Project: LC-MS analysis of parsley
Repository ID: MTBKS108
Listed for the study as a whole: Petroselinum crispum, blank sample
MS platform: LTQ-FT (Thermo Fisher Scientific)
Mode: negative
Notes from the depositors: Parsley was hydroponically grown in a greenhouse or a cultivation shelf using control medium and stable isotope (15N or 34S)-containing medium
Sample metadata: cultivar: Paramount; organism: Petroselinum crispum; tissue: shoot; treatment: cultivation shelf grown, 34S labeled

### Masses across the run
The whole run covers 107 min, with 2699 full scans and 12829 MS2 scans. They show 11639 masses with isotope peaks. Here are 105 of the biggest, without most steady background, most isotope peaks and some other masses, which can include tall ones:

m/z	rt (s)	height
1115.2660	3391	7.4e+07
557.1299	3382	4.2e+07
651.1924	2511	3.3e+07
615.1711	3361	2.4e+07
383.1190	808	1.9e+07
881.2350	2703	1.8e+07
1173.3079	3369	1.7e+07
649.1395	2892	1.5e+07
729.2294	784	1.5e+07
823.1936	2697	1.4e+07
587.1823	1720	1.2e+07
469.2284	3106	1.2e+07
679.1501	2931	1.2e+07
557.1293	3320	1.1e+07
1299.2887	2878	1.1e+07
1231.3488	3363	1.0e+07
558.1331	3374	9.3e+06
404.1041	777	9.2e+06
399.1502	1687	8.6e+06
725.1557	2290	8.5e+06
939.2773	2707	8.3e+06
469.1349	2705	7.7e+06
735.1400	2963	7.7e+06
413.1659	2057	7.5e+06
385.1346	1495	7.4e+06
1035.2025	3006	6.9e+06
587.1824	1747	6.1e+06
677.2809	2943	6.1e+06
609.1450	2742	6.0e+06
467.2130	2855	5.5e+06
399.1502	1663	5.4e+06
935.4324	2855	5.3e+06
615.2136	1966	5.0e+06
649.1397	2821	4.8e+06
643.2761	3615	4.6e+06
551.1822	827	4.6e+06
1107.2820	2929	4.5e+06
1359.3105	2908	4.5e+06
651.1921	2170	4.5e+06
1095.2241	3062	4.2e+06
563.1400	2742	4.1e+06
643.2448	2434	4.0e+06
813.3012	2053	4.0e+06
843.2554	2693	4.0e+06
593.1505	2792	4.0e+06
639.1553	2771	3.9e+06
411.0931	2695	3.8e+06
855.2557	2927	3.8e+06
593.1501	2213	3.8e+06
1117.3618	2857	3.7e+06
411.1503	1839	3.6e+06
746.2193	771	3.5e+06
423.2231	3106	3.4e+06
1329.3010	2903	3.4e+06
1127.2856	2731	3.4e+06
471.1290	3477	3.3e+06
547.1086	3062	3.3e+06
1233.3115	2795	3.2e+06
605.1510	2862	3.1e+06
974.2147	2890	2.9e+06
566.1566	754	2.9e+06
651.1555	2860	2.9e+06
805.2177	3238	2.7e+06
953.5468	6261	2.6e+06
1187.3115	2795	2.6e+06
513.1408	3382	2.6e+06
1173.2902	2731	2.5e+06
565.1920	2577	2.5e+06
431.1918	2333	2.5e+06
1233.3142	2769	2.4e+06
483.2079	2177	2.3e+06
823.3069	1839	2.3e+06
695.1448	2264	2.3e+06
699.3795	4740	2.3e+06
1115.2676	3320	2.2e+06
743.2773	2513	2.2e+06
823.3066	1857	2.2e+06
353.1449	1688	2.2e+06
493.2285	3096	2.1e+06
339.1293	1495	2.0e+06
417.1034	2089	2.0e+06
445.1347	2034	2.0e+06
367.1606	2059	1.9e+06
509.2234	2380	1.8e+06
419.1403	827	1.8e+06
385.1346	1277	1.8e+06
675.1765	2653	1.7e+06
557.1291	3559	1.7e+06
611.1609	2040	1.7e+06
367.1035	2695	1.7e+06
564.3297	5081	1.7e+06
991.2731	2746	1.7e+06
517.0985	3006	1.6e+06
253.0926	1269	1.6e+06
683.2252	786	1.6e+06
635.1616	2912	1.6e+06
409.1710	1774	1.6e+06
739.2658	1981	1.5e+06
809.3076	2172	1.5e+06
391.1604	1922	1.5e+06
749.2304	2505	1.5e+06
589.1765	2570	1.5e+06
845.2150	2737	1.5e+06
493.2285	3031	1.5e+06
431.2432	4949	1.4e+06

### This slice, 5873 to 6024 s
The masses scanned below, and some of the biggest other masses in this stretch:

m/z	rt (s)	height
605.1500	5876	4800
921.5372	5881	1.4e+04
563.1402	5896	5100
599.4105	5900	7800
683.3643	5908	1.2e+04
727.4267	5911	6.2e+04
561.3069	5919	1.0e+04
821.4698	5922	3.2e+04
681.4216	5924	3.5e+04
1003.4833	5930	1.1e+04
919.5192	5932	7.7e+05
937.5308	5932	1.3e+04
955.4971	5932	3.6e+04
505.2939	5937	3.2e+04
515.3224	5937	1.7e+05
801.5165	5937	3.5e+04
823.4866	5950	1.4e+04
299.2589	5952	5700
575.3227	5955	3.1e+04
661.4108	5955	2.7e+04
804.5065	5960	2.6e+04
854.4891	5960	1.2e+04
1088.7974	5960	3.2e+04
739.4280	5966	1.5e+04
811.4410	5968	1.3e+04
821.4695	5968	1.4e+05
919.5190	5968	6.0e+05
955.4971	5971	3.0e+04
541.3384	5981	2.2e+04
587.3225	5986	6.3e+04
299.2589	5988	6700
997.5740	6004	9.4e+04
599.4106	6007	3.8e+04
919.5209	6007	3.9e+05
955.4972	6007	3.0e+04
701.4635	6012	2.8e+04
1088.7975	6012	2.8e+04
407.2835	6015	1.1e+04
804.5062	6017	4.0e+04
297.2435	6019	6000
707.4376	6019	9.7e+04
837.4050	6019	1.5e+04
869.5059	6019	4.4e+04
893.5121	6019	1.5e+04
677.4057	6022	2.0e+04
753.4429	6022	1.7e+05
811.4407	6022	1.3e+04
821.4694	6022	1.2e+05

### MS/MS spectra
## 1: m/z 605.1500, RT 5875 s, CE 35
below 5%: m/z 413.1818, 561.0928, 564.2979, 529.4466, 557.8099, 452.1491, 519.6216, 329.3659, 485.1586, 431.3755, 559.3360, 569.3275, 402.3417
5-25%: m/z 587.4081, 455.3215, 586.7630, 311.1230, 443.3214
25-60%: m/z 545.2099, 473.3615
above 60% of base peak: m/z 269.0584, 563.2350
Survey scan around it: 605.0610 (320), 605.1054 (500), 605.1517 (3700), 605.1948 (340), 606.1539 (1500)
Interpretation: The ion is C28H29O15-. A better scan would help confirm this. Some main peaks are unassigned, so the spectrum may be mixed.

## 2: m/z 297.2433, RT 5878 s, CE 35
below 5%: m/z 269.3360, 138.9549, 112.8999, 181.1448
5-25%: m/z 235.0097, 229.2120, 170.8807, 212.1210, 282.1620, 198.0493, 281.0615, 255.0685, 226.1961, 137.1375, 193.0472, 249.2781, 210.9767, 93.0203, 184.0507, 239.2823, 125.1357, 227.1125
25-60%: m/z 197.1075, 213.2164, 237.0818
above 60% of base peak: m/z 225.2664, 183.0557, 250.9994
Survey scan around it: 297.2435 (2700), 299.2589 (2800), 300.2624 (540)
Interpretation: Tentative composition C18H33O3-. Some main peaks are unassigned, so the spectrum may be mixed.

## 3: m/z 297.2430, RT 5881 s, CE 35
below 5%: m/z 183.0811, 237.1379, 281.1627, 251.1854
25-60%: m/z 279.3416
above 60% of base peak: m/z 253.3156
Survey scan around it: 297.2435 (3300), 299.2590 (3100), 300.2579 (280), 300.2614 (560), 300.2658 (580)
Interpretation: Tentative composition C18H33O3-. Some main peaks are unassigned, so the spectrum may be mixed.

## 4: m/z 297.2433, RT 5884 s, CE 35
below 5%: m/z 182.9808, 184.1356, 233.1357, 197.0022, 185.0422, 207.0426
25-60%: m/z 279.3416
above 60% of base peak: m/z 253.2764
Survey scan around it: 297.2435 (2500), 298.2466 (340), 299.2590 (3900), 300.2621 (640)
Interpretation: Tentative composition C18H33O3-. Some main peaks are unassigned, so the spectrum may be mixed.

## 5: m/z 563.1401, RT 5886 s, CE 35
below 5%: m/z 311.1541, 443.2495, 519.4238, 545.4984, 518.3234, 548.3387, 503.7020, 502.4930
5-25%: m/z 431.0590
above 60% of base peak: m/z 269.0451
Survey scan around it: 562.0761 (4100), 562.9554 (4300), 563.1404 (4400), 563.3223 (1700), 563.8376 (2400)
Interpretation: Likely formula C26H28O14 ([M-H]-, ion C26H27O14-). The spectrum may be mixed.
Peak assignments:
269.0451 C15H9O5-

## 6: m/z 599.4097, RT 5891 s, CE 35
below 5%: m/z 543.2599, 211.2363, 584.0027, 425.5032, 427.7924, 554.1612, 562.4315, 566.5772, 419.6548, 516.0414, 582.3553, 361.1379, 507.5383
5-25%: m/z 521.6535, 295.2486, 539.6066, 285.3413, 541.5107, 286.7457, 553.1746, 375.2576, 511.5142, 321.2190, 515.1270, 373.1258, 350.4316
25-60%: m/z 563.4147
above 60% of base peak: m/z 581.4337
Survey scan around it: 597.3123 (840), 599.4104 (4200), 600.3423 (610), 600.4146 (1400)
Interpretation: Tentative composition C40H55O4-. A better scan would help confirm this. Some main peaks are unassigned, so the spectrum may be mixed.

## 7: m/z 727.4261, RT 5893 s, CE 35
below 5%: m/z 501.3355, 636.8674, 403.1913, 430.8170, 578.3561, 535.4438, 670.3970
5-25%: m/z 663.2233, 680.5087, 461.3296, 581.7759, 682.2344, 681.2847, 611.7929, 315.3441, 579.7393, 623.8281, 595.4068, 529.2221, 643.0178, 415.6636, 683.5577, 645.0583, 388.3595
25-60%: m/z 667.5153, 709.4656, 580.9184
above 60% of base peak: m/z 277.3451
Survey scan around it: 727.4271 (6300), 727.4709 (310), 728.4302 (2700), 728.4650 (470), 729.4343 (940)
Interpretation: Tentative composition C38H63O13-. Some main peaks are unassigned, so the spectrum may be mixed.

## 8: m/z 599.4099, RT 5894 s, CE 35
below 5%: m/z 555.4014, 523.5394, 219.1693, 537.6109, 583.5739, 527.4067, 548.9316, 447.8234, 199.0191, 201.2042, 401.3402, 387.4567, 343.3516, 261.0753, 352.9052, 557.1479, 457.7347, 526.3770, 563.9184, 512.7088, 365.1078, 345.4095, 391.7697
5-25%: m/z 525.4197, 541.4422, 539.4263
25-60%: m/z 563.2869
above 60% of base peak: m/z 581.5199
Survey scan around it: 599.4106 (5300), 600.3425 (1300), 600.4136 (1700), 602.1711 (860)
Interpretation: Tentative composition C40H55O4-. A better scan would help confirm this. Some main peaks are unassigned, so the spectrum may be mixed.

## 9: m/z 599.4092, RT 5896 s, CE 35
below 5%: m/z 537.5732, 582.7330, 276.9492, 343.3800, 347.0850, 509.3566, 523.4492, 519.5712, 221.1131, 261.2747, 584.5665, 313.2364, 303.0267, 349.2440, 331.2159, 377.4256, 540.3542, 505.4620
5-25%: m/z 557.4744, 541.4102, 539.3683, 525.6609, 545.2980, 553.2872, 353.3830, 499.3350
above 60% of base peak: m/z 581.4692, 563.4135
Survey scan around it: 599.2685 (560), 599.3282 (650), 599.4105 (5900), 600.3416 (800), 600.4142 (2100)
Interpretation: Tentative composition C40H55O4-. A better scan would help confirm this. Some main peaks are unassigned, so the spectrum may be mixed.

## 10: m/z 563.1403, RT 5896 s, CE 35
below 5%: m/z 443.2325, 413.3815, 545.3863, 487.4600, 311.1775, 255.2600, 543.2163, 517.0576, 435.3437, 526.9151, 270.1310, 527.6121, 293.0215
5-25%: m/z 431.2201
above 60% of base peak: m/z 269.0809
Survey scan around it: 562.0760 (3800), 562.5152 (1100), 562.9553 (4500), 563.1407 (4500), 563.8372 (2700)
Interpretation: Likely formula C26H28O14 ([M-H]-, ion C26H27O14-). A better scan would help confirm this. The spectrum may be mixed.
Peak assignments:
269.0809 C16H13O4-

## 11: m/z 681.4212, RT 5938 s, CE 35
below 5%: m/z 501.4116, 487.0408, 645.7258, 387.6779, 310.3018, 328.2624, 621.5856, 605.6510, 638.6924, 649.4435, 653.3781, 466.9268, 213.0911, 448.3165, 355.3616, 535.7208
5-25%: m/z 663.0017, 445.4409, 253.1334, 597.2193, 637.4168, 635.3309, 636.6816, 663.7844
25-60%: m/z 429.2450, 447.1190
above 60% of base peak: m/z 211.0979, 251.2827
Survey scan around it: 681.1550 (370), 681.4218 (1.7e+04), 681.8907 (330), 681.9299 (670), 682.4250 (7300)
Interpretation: Tentative composition C37H61O11-. Some main peaks are unassigned, so the spectrum may be mixed.

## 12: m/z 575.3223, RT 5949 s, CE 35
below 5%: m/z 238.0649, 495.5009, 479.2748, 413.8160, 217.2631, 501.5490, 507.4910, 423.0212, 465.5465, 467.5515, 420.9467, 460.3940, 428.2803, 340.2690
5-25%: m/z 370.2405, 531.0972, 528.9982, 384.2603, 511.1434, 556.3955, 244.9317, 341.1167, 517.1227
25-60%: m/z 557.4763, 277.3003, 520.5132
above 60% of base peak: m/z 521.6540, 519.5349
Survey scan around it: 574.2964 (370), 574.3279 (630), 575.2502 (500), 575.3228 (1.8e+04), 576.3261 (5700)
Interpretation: Tentative composition C32H47O9-. Some main peaks are unassigned, so the spectrum may be mixed.

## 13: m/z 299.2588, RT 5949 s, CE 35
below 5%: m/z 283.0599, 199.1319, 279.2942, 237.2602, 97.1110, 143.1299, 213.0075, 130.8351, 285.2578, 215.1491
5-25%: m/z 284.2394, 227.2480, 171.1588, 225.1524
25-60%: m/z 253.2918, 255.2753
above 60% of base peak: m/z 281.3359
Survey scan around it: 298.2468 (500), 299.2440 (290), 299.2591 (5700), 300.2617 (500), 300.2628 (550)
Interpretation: Tentative composition C18H35O3-. Some main peaks are unassigned, so the spectrum may be mixed.

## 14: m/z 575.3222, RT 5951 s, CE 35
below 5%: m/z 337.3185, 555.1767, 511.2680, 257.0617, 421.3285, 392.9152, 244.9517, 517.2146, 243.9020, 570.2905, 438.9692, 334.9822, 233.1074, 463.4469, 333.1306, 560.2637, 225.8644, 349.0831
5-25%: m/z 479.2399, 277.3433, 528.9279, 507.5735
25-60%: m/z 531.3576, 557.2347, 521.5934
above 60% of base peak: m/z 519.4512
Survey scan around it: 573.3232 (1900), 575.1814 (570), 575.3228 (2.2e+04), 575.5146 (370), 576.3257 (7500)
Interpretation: Tentative composition C32H47O9-. Some main peaks are unassigned, so the spectrum may be mixed.

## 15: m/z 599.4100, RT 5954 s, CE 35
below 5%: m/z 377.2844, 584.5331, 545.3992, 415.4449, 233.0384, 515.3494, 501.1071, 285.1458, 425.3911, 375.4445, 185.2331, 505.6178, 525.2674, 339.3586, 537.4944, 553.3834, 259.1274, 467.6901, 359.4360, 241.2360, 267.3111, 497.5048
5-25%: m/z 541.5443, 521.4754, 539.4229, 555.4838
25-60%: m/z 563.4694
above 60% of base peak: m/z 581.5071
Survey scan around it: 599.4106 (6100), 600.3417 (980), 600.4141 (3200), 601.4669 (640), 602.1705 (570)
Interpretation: Tentative composition C40H55O4-. Some main peaks are unassigned, so the spectrum may be mixed.

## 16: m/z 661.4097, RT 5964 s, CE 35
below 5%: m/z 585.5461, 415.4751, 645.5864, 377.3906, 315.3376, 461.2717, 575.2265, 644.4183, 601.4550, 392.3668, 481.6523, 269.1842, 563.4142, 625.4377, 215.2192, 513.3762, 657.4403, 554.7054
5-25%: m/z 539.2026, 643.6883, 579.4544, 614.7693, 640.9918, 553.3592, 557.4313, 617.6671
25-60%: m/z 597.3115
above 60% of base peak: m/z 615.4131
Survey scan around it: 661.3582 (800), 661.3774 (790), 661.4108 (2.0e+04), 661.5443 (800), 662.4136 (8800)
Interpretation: Tentative composition C41H57O7-.

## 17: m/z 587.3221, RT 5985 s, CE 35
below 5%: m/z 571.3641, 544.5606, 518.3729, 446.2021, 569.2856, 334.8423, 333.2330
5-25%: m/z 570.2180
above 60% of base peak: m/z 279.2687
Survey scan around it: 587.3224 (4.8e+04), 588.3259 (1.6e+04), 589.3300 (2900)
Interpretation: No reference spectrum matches. Formula candidates: C33H47O9-, score 0.62. The first would be C33H48O9 as [M-H]-.

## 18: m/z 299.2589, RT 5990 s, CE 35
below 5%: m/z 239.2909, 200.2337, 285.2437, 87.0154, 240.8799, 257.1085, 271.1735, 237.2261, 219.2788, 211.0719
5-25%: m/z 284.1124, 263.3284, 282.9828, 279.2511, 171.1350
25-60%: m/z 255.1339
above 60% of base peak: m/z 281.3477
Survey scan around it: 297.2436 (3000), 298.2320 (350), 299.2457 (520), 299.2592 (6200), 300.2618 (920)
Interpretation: Tentative composition C18H35O3-. Some main peaks are unassigned, so the spectrum may be mixed.

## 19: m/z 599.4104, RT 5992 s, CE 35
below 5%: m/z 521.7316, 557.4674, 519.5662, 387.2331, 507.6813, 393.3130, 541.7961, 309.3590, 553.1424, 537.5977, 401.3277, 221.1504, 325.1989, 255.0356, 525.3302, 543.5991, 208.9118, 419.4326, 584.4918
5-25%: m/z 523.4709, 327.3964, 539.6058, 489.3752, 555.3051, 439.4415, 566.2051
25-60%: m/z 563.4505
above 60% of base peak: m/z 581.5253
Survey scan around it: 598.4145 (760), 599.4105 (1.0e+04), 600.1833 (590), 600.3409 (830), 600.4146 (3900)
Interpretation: Tentative composition C40H55O4-. Some main peaks are unassigned, so the spectrum may be mixed.

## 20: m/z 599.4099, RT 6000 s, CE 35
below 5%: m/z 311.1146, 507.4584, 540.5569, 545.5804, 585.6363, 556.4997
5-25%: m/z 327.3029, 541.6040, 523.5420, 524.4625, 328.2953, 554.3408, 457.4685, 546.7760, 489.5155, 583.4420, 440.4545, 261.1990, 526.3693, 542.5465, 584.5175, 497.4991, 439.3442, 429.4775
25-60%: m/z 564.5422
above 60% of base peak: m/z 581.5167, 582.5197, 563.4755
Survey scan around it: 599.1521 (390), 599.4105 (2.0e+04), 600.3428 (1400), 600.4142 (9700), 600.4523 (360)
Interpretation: Tentative composition C40H55O4-. Some main peaks are unassigned, so the spectrum may be mixed.

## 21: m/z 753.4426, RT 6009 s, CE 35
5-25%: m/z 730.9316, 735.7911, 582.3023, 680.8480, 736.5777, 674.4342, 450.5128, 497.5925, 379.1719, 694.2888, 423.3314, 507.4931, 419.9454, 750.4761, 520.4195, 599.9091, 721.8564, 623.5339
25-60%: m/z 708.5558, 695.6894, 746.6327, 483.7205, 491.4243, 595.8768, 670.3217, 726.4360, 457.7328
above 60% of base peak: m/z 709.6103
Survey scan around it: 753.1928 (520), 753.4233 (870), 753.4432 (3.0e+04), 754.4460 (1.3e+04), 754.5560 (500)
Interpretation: Tentative composition C40H65O13-. Some main peaks are unassigned, so the spectrum may be mixed.

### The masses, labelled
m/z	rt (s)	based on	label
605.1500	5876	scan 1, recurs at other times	probably C28H29O15- (the spectrum may be mixed) (perhaps background, or a peak's tail)
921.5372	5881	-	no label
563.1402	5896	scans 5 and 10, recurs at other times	probably C26H28O14 [M-H]- (the spectrum may be mixed) (perhaps background, or a peak's tail)
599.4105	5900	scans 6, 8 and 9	tentatively C40H55O4- (the spectrum may be mixed)
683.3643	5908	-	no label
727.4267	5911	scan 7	tentatively C38H63O13- (the spectrum may be mixed)
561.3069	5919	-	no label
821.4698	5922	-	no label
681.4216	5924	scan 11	tentatively C37H61O11- (the spectrum may be mixed)
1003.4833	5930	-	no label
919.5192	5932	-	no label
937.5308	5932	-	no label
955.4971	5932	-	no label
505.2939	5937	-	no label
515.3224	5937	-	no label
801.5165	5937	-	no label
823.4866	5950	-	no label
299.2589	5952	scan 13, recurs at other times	tentatively C18H35O3- (the spectrum may be mixed) (perhaps background, or a peak's tail)
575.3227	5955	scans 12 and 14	tentatively C32H47O9- (the spectrum may be mixed)
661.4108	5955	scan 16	tentatively C41H57O7-
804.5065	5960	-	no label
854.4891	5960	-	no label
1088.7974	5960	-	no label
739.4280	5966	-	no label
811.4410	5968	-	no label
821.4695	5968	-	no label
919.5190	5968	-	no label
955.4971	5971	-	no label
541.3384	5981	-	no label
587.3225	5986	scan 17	no label
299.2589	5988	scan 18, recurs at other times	tentatively C18H35O3- (the spectrum may be mixed) (perhaps background, or a peak's tail)
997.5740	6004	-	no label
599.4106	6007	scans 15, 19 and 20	tentatively C40H55O4- (the spectrum may be mixed)
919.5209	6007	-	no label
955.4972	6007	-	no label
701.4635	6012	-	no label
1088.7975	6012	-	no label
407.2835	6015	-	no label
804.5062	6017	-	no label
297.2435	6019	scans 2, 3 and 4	tentatively C18H33O3- (the spectrum may be mixed)
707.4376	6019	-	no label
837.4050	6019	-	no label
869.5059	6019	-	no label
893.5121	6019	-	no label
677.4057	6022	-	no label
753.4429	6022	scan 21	tentatively C40H65O13- (the spectrum may be mixed)
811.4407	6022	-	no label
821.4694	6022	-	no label